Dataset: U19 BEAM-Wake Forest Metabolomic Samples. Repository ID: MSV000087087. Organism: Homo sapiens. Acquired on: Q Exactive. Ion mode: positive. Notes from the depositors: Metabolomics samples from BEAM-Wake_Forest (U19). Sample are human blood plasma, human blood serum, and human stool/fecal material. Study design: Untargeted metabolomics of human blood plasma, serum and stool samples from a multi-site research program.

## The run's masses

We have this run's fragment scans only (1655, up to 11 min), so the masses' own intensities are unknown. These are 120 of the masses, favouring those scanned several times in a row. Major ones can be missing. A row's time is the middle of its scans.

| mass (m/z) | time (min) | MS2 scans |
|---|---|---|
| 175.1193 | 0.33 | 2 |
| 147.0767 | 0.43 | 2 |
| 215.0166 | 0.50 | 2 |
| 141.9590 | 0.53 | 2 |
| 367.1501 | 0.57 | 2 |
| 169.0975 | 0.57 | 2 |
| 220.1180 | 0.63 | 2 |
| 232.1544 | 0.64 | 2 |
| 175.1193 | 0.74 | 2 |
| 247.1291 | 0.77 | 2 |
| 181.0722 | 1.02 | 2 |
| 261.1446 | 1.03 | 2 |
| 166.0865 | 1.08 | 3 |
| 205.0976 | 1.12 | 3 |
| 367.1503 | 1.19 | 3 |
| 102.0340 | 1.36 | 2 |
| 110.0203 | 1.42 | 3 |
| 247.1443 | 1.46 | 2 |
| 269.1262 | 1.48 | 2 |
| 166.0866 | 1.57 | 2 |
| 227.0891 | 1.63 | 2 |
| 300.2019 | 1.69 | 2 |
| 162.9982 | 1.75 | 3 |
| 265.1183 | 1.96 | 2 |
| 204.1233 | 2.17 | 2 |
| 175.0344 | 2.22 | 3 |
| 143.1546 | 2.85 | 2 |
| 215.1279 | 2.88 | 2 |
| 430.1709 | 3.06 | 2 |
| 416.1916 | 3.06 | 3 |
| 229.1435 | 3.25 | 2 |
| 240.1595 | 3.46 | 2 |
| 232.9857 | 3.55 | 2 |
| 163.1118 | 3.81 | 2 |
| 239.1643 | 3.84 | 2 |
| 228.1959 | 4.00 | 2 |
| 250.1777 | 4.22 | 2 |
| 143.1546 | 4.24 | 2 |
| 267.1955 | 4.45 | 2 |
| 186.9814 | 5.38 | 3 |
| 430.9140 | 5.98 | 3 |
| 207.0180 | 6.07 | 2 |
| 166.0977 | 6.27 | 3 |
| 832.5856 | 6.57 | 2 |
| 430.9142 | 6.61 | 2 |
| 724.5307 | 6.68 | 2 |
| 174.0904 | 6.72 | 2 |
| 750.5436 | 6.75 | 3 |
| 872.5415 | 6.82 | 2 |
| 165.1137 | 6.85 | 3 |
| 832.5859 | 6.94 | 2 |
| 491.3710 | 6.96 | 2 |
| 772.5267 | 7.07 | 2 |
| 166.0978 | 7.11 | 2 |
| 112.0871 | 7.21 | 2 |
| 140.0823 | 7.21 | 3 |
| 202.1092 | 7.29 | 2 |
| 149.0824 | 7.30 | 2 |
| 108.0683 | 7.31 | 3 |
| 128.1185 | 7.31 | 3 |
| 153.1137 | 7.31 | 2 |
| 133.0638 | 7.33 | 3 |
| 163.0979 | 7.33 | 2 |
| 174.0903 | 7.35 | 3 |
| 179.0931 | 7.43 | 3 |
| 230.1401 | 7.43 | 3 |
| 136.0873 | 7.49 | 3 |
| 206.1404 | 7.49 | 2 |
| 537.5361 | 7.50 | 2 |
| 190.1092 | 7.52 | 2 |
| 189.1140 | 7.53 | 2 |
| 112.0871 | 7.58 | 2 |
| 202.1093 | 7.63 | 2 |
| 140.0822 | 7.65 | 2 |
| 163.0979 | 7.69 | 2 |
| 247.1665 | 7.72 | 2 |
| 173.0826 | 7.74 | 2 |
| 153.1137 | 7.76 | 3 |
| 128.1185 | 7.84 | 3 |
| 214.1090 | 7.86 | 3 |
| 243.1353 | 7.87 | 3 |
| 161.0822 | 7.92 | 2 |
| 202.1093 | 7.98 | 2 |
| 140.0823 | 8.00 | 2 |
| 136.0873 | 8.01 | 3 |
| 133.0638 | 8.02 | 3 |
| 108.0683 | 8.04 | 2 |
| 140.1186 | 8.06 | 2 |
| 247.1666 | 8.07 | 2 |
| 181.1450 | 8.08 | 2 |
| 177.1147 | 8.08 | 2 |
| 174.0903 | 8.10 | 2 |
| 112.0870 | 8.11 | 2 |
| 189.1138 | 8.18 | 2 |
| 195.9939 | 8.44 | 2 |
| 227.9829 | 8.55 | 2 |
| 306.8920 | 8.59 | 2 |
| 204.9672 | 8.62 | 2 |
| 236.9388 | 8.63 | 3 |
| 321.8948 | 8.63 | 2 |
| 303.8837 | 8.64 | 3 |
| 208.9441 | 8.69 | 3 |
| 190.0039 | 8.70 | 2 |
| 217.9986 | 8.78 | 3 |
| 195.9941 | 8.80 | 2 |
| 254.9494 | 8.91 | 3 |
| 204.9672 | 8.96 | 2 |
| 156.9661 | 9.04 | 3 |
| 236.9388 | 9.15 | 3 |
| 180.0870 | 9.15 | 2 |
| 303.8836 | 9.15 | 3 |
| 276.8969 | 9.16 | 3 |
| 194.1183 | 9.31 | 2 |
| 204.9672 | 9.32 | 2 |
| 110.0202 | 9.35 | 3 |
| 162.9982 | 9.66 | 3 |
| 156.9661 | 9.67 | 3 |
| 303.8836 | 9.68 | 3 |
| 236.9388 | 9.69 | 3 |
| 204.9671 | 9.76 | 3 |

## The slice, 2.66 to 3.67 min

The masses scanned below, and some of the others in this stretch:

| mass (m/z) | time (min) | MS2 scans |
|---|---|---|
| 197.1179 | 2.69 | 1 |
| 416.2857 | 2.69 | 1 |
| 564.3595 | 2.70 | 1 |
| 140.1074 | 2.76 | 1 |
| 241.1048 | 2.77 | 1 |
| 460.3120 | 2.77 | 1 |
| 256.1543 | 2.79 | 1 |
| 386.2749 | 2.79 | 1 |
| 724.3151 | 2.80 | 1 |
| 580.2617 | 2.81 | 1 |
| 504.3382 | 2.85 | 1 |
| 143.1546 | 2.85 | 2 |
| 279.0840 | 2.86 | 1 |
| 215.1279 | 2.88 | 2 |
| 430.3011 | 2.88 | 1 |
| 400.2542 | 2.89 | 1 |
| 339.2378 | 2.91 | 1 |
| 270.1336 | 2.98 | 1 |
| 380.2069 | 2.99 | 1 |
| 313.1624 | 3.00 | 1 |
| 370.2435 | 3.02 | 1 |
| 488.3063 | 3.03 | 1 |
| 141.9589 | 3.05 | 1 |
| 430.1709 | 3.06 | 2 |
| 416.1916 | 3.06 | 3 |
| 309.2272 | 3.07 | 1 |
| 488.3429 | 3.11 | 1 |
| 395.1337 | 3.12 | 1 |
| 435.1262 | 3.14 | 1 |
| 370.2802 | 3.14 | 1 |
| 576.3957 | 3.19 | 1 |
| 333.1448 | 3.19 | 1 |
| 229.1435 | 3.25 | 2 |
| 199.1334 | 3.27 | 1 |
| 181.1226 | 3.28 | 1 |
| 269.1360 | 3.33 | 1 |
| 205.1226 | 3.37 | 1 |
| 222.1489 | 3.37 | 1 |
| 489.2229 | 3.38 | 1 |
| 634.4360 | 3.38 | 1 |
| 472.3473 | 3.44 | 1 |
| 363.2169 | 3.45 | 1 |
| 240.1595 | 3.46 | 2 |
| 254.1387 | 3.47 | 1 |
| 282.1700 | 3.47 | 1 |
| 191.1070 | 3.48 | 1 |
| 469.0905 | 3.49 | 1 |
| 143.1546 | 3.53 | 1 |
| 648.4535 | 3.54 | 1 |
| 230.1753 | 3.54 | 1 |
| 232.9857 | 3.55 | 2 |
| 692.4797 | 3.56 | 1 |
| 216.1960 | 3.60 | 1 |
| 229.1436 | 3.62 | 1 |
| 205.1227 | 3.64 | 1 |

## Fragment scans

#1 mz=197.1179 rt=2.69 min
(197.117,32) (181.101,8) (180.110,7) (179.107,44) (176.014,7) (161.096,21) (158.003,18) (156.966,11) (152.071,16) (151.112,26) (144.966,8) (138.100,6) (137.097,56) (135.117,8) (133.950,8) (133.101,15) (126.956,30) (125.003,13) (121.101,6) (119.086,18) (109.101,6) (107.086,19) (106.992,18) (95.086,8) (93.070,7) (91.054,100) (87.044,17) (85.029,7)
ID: Composition C11H17O3+; not identified further. Estimated probability 0.92.
Annotated peaks:
m/z 85.029 C4H5O2+
m/z 87.044 C4H7O2+
m/z 91.054 C7H7+
m/z 93.070 C7H9+
m/z 95.086 C7H11+
m/z 107.086 C8H11+
m/z 109.101 C8H13+
m/z 119.086 C9H11+
m/z 121.101 C9H13+
m/z 133.101 C10H13+
m/z 135.117 C10H15+
m/z 137.097 C9H13O+
m/z 151.112 C10H15O+
m/z 161.096 C11H13O+
m/z 179.107 C11H15O2+
m/z 197.117 C11H17O3+ precursor

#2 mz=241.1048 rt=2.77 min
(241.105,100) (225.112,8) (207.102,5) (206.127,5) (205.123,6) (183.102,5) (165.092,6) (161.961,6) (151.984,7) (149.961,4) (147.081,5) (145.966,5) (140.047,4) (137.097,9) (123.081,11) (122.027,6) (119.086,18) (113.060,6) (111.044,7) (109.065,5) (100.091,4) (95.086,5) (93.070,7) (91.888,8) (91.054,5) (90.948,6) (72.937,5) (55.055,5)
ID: Likely formula C10H18O5 ([M+Na]+, ion C10H18NaO5+). This ion alone may not settle the call. Estimated probability 0.93.
Annotated peaks:
m/z 55.055 C4H7+
m/z 91.054 C7H7+
m/z 93.070 C7H9+
m/z 95.086 C7H11+
m/z 109.065 C7H9O+
m/z 111.044 C6H7O2+
m/z 113.060 C6H9O2+
m/z 119.086 C9H11+
m/z 123.081 C8H11O+
m/z 137.097 C9H13O+
m/z 140.047 C7H8O3+•
m/z 147.081 C10H11O+
m/z 165.092 C10H13O2+
m/z 183.102 C10H15O3+
m/z 241.105 C10H18NaO5+ precursor

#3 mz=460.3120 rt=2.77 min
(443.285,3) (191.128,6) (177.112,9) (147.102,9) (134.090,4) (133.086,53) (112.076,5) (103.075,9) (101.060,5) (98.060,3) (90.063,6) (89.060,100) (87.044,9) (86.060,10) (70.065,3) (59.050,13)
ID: Likely formula C20H42O10 ([M+NH4]+, ion C20H46NO10+). Estimated probability 0.98. Class: Organooxygen compounds.
Annotated peaks:
m/z 59.050 C3H7O+
m/z 87.044 C4H7O2+
m/z 89.060 C4H9O2+
m/z 101.060 C5H9O2+
m/z 103.075 C5H11O2+
m/z 133.086 C6H13O3+
m/z 147.102 C7H15O3+
m/z 177.112 C8H17O4+
m/z 191.128 C9H19O4+
Structure candidates for C20H42O10 [M+NH4]+, most likely first:
CC(O)COC(C)COCCOCCOCCOCCOCCOCCOCCO (in silico) (0.09)
CC(CO)OCC(C)OCCOCCOCCOCCOCCOCCOCCO (in silico) (0.06)
not listed (0.85)

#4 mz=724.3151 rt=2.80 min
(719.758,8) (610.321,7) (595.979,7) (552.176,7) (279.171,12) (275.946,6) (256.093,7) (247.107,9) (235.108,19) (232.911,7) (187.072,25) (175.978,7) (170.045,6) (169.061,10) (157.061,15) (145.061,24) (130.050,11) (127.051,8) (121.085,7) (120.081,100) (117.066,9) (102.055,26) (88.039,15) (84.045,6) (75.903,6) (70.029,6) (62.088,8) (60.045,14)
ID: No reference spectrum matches. No confident formula. Low-mass fragments fit 169.061 C7H9N2O3+, 157.061 C6H9N2O3+, 145.061 C5H9N2O3+, 130.050 C5H8NO3+, 127.051 C5H7N2O2+, 120.081 C8H10N+, 117.066 C4H9N2O2+, 102.055 C4H8NO2+, 88.039 C3H6NO2+, 84.045 C4H6NO+, 70.029 C3H4NO+, 60.045 C2H6NO+. Possible markers: 120.081 (phenylalanine immonium).

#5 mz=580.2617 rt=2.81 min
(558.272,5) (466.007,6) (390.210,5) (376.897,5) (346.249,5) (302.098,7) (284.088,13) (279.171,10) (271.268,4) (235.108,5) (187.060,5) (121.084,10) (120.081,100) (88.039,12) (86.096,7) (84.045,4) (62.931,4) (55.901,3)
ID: Likely formula C26H37N5O10 ([M+H]+, ion C26H38N5O10+). Estimated probability 0.96.
Annotated peaks:
m/z 84.045 C4H6NO+
m/z 86.096 C5H12N+
m/z 88.039 C3H6NO2+
m/z 120.081 C8H10N+
m/z 187.060 C8H11O5+
m/z 235.108 C12H15N2O3+
m/z 279.171 C15H23N2O3+
m/z 284.088 C11H14N3O6+
m/z 302.098 C11H16N3O7+
m/z 346.249 C20H32N3O2+
Structure candidates for C26H37N5O10 [M+H]+, most likely first:
CC(C)CC(NC(=O)C(Cc1ccccc1)NC(=O)C(CC(=O)O)NC(=O)CNC(=O)C(N)CCC(=O)O)C(=O)O (in silico) (0.06)
CCC(C)C(NC(=O)C(Cc1ccccc1)NC(=O)C(CC(=O)O)NC(=O)CNC(=O)C(N)CCC(=O)O)C(=O)O (in silico) (0.04)
not listed (0.90)

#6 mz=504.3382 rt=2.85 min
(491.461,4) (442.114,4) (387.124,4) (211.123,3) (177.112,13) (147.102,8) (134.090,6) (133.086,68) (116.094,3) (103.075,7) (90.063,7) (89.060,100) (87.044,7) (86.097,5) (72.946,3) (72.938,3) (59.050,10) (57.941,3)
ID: Likely formula C22H46O11 ([M+NH4]+, ion C22H50NO11+). Estimated probability 0.98.
Annotated peaks:
m/z 59.050 C3H7O+
m/z 87.044 C4H7O2+
m/z 89.060 C4H9O2+
m/z 103.075 C5H11O2+
m/z 133.086 C6H13O3+
m/z 147.102 C7H15O3+
m/z 177.112 C8H17O4+
Structure candidates for C22H46O11 [M+NH4]+, most likely first:
CC(O)COC(C)COCCOCCOCCOCCOCCOCCOCCOCCO (in silico) (0.08)
COCCOCCOCCOCCOCCOCCOCCOCCOCCOCCOC (0.08)
COCCOCCOCCOCCOCCOCCOCCOCCOCCOCCCO (0.03)
not listed (0.81)

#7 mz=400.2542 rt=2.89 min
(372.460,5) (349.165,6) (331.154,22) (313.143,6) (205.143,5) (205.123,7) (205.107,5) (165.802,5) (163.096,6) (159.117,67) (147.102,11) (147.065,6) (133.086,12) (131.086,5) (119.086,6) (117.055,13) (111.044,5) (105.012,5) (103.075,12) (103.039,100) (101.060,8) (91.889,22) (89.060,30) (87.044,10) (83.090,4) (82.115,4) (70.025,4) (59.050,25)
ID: Likely formula C17H34O9 ([M+NH4]+, ion C17H38NO9+). Estimated probability 0.91.
Annotated peaks:
m/z 59.050 C3H7O+
m/z 87.044 C4H7O2+
m/z 89.060 C4H9O2+
m/z 101.060 C5H9O2+
m/z 103.039 C4H7O3+
m/z 103.075 C5H11O2+
m/z 111.044 C6H7O2+
m/z 117.055 C5H9O3+
m/z 119.086 C9H11+
m/z 131.086 C10H11+
m/z 133.086 C6H13O3+
m/z 147.065 C6H11O4+
m/z 147.102 C7H15O3+
m/z 159.117 C12H15+
m/z 163.096 C7H15O4+
m/z 205.107 C9H17O5+
m/z 205.123 C13H17O2+
m/z 205.143 C10H21O4+
Structure candidates for C17H34O9 [M+NH4]+, most likely first:
CCOCCOCCOCCOCCOCCOCCOCC(=O)OC (0.14)
CCOC(=O)COCCOCCOCCOCCOCCOCCOC (0.12)
not listed (0.74)

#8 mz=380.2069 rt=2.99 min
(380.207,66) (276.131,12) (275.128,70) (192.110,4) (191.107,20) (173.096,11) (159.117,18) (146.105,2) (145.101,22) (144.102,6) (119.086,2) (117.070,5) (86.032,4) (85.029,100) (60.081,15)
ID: Likely formula C20H29NO6 ([M+H]+, ion C20H30NO6+). Estimated probability 0.96.
Annotated peaks:
m/z 60.081 C3H10N+
m/z 85.029 C4H5O2+
m/z 117.070 C9H9+
m/z 144.102 C7H14NO2+
m/z 145.101 C11H13+
m/z 159.117 C12H15+
m/z 173.096 C12H13O+
m/z 191.107 C12H15O2+
m/z 275.128 C16H19O4+
m/z 380.207 C20H30NO6+ precursor
Structure candidates for C20H29NO6 [M+H]+, most likely first:
CC(Cc1ccc(C(C)C(=O)O)cc1)C(=O)OC(CC(=O)[O-])C[N+](C)(C)C (in silico) (0.12)
CC(Cc1ccc(C(C)C(=O)OC(CC(=O)[O-])C[N+](C)(C)C)cc1)C(=O)O (in silico) (0.06)
not listed (0.82)

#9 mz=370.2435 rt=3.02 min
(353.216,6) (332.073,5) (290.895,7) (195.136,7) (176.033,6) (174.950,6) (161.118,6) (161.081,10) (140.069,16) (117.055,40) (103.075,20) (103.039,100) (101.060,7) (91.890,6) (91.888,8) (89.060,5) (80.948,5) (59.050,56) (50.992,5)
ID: Likely formula C16H32O8 ([M+NH4]+, ion C16H36NO8+). Estimated probability 0.92. Class: Carboxylic acids and derivatives.
Annotated peaks:
m/z 59.050 C3H7O+
m/z 89.060 C4H9O2+
m/z 101.060 C5H9O2+
m/z 103.039 C4H7O3+
m/z 103.075 C5H11O2+
m/z 117.055 C5H9O3+
m/z 161.081 C7H13O4+
m/z 161.118 C8H17O3+
Structure candidates for C16H32O8 [M+NH4]+, most likely first:
CC(C)(C)OC(=O)COCCOCCOCCOCCOCCO (0.19)
not listed (0.81)

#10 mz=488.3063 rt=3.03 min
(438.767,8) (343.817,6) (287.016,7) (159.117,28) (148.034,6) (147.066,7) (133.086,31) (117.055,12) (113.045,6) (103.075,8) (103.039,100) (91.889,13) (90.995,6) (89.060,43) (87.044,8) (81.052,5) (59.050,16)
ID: Likely formula C21H42O11 ([M+NH4]+, ion C21H46NO11+). Estimated probability 0.95. Class: Carboxylic acids and derivatives.
Annotated peaks:
m/z 59.050 C3H7O+
m/z 87.044 C4H7O2+
m/z 89.060 C4H9O2+
m/z 103.039 C4H7O3+
m/z 103.075 C5H11O2+
m/z 117.055 C5H9O3+
m/z 133.086 C6H13O3+
m/z 147.066 C6H11O4+
m/z 159.117 C12H15+
Structure candidates for C21H42O11 [M+NH4]+, most likely first:
CCOC(=O)COCCOCCOCCOCCOCCOCCOCCOCCOC (0.10)
CCOCCOCCOCCOCCOCCOCCOCCOCCOCC(=O)OC (0.05)
CC(C)(C)OC(=O)COCCOCCOCCOCCOCCOCCOCCOCO (in silico) (0.04)
not listed (0.81)

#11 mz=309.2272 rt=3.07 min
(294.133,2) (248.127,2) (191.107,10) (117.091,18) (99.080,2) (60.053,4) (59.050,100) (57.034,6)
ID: Likely formula C15H32O6 ([M+H]+, ion C15H33O6+). Estimated probability 0.98.
Annotated peaks:
m/z 57.034 C3H5O+
m/z 59.050 C3H7O+
m/z 117.091 C6H13O2+
Structure candidates for C15H32O6 [M+H]+, most likely first:
PPG (5), CC(O)COC(C)COC(C)COC(C)COC(C)CO (0.28)
CC(O)COCC(C)OC(C)COCC(C)OC(C)CO (0.08)
CC(O)COC(C)COCC(C)OCC(C)OCC(C)O (0.04)
OCCCOCCCOCCCOCCCOCCCO (0.03)
not listed (0.57)

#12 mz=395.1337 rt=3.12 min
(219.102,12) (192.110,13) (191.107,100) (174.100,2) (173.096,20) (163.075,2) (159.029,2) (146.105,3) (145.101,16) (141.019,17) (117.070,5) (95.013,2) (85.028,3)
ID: Composition C19H23O9+; not identified further. Estimated probability 0.92.
Annotated peaks:
m/z 117.070 C9H9+
m/z 141.019 C6H5O4+
m/z 145.101 C11H13+
m/z 173.096 C12H13O+
m/z 191.107 C12H15O2+
m/z 219.102 C13H15O3+
Structure candidates for C19H24O10 [M+H-H2O]+, most likely first:
CC(Cc1ccc(C(C)C(=O)OC2OC(C(=O)O)C(O)C(O)C2O)cc1)C(=O)O (0.30)
not listed (0.70)

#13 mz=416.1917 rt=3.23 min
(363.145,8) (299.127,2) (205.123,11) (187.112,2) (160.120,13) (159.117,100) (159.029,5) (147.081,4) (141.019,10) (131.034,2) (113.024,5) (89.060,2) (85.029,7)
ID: Likely formula C19H26O9 ([M+NH4]+, ion C19H30NO9+). Estimated probability 1.00.
Annotated peaks:
m/z 85.029 C4H5O2+
m/z 113.024 C5H5O3+
m/z 141.019 C6H5O4+
m/z 147.081 C10H11O+
m/z 159.029 C6H7O5+
m/z 159.117 C12H15+
m/z 205.123 C13H17O2+
m/z 363.145 C19H23O7+

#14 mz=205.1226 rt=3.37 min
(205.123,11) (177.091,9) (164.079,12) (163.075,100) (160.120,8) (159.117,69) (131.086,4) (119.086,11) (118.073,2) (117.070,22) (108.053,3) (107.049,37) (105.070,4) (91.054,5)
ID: Composition C13H17O2+; not identified further. Estimated probability 1.00.
Annotated peaks:
m/z 91.054 C7H7+
m/z 105.070 C8H9+
m/z 107.049 C7H7O+
m/z 117.070 C9H9+
m/z 119.086 C9H11+
m/z 131.086 C10H11+
m/z 159.117 C12H15+
m/z 163.075 C10H11O2+
m/z 177.091 C11H13O2+
m/z 205.123 C13H17O2+ precursor

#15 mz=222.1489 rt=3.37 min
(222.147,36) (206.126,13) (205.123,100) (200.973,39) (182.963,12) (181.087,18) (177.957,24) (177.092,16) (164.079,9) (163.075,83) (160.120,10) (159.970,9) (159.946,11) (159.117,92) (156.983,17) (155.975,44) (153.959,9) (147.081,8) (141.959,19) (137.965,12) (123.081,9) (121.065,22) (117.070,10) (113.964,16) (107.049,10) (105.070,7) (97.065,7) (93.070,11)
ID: Composition C13H20NO2+; not identified further. Estimated probability 1.00.
Annotated peaks:
m/z 93.070 C7H9+
m/z 97.065 C6H9O+
m/z 105.070 C8H9+
m/z 107.049 C7H7O+
m/z 117.070 C9H9+
m/z 121.065 C8H9O+
m/z 123.081 C8H11O+
m/z 147.081 C10H11O+
m/z 159.117 C12H15+
m/z 163.075 C10H11O2+
m/z 177.092 C11H13O2+
m/z 205.123 C13H17O2+
m/z 222.147 C13H20NO2+ precursor

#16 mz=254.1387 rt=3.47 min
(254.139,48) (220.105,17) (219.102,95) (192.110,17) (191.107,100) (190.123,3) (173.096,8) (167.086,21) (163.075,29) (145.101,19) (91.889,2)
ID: Ibuprofen carboxy acid, CC(Cc1ccc(C(C)C(=O)O)cc1)C(=O)O; C13H16O4, [M+NH4]+. No standard was run. Estimated probability 0.92.
Annotated peaks:
m/z 145.101 C11H13+
m/z 163.075 C10H11O2+
m/z 173.096 C12H13O+
m/z 191.107 C12H15O2+
m/z 219.102 C13H15O3+
m/z 254.139 C13H20NO4+ precursor
Structure candidates for C13H16O4 [M+NH4]+, most likely first:
Ibuprofen carboxy acid, CC(Cc1ccc(C(C)C(=O)O)cc1)C(=O)O (0.92)
not listed (0.08)

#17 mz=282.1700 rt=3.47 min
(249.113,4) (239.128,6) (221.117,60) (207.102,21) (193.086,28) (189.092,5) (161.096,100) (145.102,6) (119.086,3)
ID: Composition C15H24NO4+; not identified further. Estimated probability 0.99.
Annotated peaks:
m/z 145.102 C11H13+
m/z 161.096 C11H13O+
m/z 189.092 C12H13O2+
m/z 193.086 C11H13O3+
m/z 207.102 C12H15O3+
m/z 221.117 C13H17O3+
m/z 239.128 C13H19O4+

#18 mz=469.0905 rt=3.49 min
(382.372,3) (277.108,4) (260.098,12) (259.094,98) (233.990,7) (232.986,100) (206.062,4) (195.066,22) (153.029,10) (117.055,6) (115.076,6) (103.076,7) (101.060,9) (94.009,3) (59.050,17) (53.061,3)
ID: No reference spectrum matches. No confident formula. Low-mass fragments fit 117.055 C5H9O3+, 115.076 C6H11O2+, 103.076 C5H11O2+, 101.060 C5H9O2+, 59.050 C3H7O+.

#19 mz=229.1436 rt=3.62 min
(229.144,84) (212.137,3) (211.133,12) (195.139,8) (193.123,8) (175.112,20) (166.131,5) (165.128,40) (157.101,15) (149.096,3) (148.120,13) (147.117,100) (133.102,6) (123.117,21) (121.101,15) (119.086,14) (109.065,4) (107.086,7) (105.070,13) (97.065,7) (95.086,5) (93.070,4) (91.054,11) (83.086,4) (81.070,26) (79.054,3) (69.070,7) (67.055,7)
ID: C12H20O4, [M+H]+: FA 12:2;O2 or an isomer (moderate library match).
Annotated peaks:
m/z 67.055 C5H7+
m/z 69.070 C5H9+
m/z 79.054 C6H7+
m/z 81.070 C6H9+
m/z 83.086 C6H11+
m/z 91.054 C7H7+
m/z 93.070 C7H9+
m/z 95.086 C7H11+
m/z 97.065 C6H9O+
m/z 105.070 C8H9+
m/z 107.086 C8H11+
m/z 109.065 C7H9O+
m/z 119.086 C9H11+
m/z 121.101 C9H13+
m/z 123.117 C9H15+
m/z 133.102 C10H13+
m/z 147.117 C11H15+
m/z 157.101 C12H13+
m/z 165.128 C11H17O+
m/z 175.112 C12H15O+
m/z 193.123 C12H17O2+
m/z 229.144 C12H21O4+ precursor

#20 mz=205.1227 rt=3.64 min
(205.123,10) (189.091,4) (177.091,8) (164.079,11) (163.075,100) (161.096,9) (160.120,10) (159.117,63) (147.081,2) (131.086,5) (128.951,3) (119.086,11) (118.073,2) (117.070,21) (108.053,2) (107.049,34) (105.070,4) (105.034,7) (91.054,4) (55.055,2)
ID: 2-Hydroxyibuprofen, CC(C(=O)O)c1ccc(CC(C)(C)O)cc1; C13H18O3, [M+H-H2O]+. No standard was run. Estimated probability 0.92. Class: Phenylpropanoic acids.
Annotated peaks:
m/z 91.054 C7H7+ benzyl/tropylium
m/z 105.034 C7H5O+
m/z 107.049 C7H7O+
m/z 117.070 C9H9+
m/z 119.086 C9H11+
m/z 131.086 C10H11+
m/z 159.117 C12H15+
m/z 161.096 C11H13O+
m/z 163.075 C10H11O2+
m/z 177.091 C11H13O2+
m/z 189.091 C12H13O2+
m/z 205.123 C13H17O2+ precursor
Structure candidates for C13H18O3 [M+H-H2O]+, most likely first:
2-Hydroxyibuprofen, CC(C(=O)O)c1ccc(CC(C)(C)O)cc1 (0.92)
1-Hydroxyibuprofen, CC(C(=O)O)c1ccc(C(O)C(C)C)cc1 (0.03)
not listed (0.05)

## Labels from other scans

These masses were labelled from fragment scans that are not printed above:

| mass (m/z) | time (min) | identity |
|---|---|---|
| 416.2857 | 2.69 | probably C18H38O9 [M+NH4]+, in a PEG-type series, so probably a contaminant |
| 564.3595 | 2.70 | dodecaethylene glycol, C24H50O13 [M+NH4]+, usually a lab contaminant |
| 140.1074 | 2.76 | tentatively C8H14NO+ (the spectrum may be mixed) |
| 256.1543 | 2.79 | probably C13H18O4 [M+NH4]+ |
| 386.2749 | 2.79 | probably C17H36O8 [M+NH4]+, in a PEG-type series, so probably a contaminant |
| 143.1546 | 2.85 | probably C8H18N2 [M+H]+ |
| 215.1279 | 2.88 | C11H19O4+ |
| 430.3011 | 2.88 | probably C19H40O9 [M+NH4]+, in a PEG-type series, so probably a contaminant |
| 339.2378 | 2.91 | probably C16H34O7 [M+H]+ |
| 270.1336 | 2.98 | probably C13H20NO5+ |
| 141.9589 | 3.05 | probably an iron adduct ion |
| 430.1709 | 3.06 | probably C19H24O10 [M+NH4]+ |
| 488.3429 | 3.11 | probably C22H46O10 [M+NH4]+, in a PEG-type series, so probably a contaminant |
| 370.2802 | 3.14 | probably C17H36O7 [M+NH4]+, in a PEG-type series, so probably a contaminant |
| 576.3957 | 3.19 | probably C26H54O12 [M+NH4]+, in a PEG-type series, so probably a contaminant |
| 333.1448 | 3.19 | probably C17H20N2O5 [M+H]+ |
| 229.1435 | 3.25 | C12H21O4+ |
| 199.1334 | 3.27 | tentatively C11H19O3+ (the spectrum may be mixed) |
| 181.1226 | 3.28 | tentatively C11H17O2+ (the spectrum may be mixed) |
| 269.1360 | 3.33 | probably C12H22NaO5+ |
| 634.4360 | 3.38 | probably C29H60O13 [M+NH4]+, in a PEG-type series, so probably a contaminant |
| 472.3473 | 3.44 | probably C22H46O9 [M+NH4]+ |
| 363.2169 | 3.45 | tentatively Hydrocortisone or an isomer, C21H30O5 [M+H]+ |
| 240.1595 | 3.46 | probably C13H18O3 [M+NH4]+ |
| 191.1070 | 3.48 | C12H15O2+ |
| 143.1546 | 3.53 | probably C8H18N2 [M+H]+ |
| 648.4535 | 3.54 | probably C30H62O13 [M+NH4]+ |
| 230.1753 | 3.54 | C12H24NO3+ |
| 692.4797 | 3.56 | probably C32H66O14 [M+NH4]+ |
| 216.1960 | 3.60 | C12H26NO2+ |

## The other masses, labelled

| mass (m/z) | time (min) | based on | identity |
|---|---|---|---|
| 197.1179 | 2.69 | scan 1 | C11H17O3+ |
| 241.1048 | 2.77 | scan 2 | probably C10H18O5 [M+Na]+ |
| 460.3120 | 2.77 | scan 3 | probably C20H42O10 [M+NH4]+, in a PEG-type series, so probably a contaminant |
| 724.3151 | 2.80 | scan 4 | unknown |
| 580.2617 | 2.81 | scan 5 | probably C26H37N5O10 [M+H]+ |
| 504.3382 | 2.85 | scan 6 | probably C22H46O11 [M+NH4]+, in a PEG-type series, so probably a contaminant |
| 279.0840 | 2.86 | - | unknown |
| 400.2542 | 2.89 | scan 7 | probably C17H34O9 [M+NH4]+ |
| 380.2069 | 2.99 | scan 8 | probably C20H29NO6 [M+H]+ |
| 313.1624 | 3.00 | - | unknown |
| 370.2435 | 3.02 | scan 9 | probably C16H32O8 [M+NH4]+ |
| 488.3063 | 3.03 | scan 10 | probably C21H42O11 [M+NH4]+ |
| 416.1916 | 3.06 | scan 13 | probably C19H26O9 [M+NH4]+ |
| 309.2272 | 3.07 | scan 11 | probably C15H32O6 [M+H]+ |
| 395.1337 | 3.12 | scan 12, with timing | probably [M+H-H2O]+ of the molecule that gives 430.1709 (C19H24O10) |
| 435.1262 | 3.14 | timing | probably [M+Na]+ of the molecule that gives 430.1709 (C19H24O10) |
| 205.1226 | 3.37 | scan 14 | C13H17O2+ |
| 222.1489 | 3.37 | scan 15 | C13H20NO2+ |
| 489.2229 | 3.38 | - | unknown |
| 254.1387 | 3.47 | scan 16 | Ibuprofen carboxy acid, C13H16O4 [M+NH4]+ |
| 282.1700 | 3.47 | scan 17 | C15H24NO4+ |
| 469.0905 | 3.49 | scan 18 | unknown |
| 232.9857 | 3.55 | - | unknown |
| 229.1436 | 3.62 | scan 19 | tentatively FA 12:2;O2 or an isomer, C12H20O4 [M+H]+ |
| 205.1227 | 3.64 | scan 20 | 2-Hydroxyibuprofen, C13H18O3 [M+H-H2O]+ |

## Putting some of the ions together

- At 3.06 min, 3 masses probably come from one molecule, C19H24O10: 430.1709 [M+NH4]+, 435.1262 [M+Na]+ and 395.1337 [M+H-H2O]+.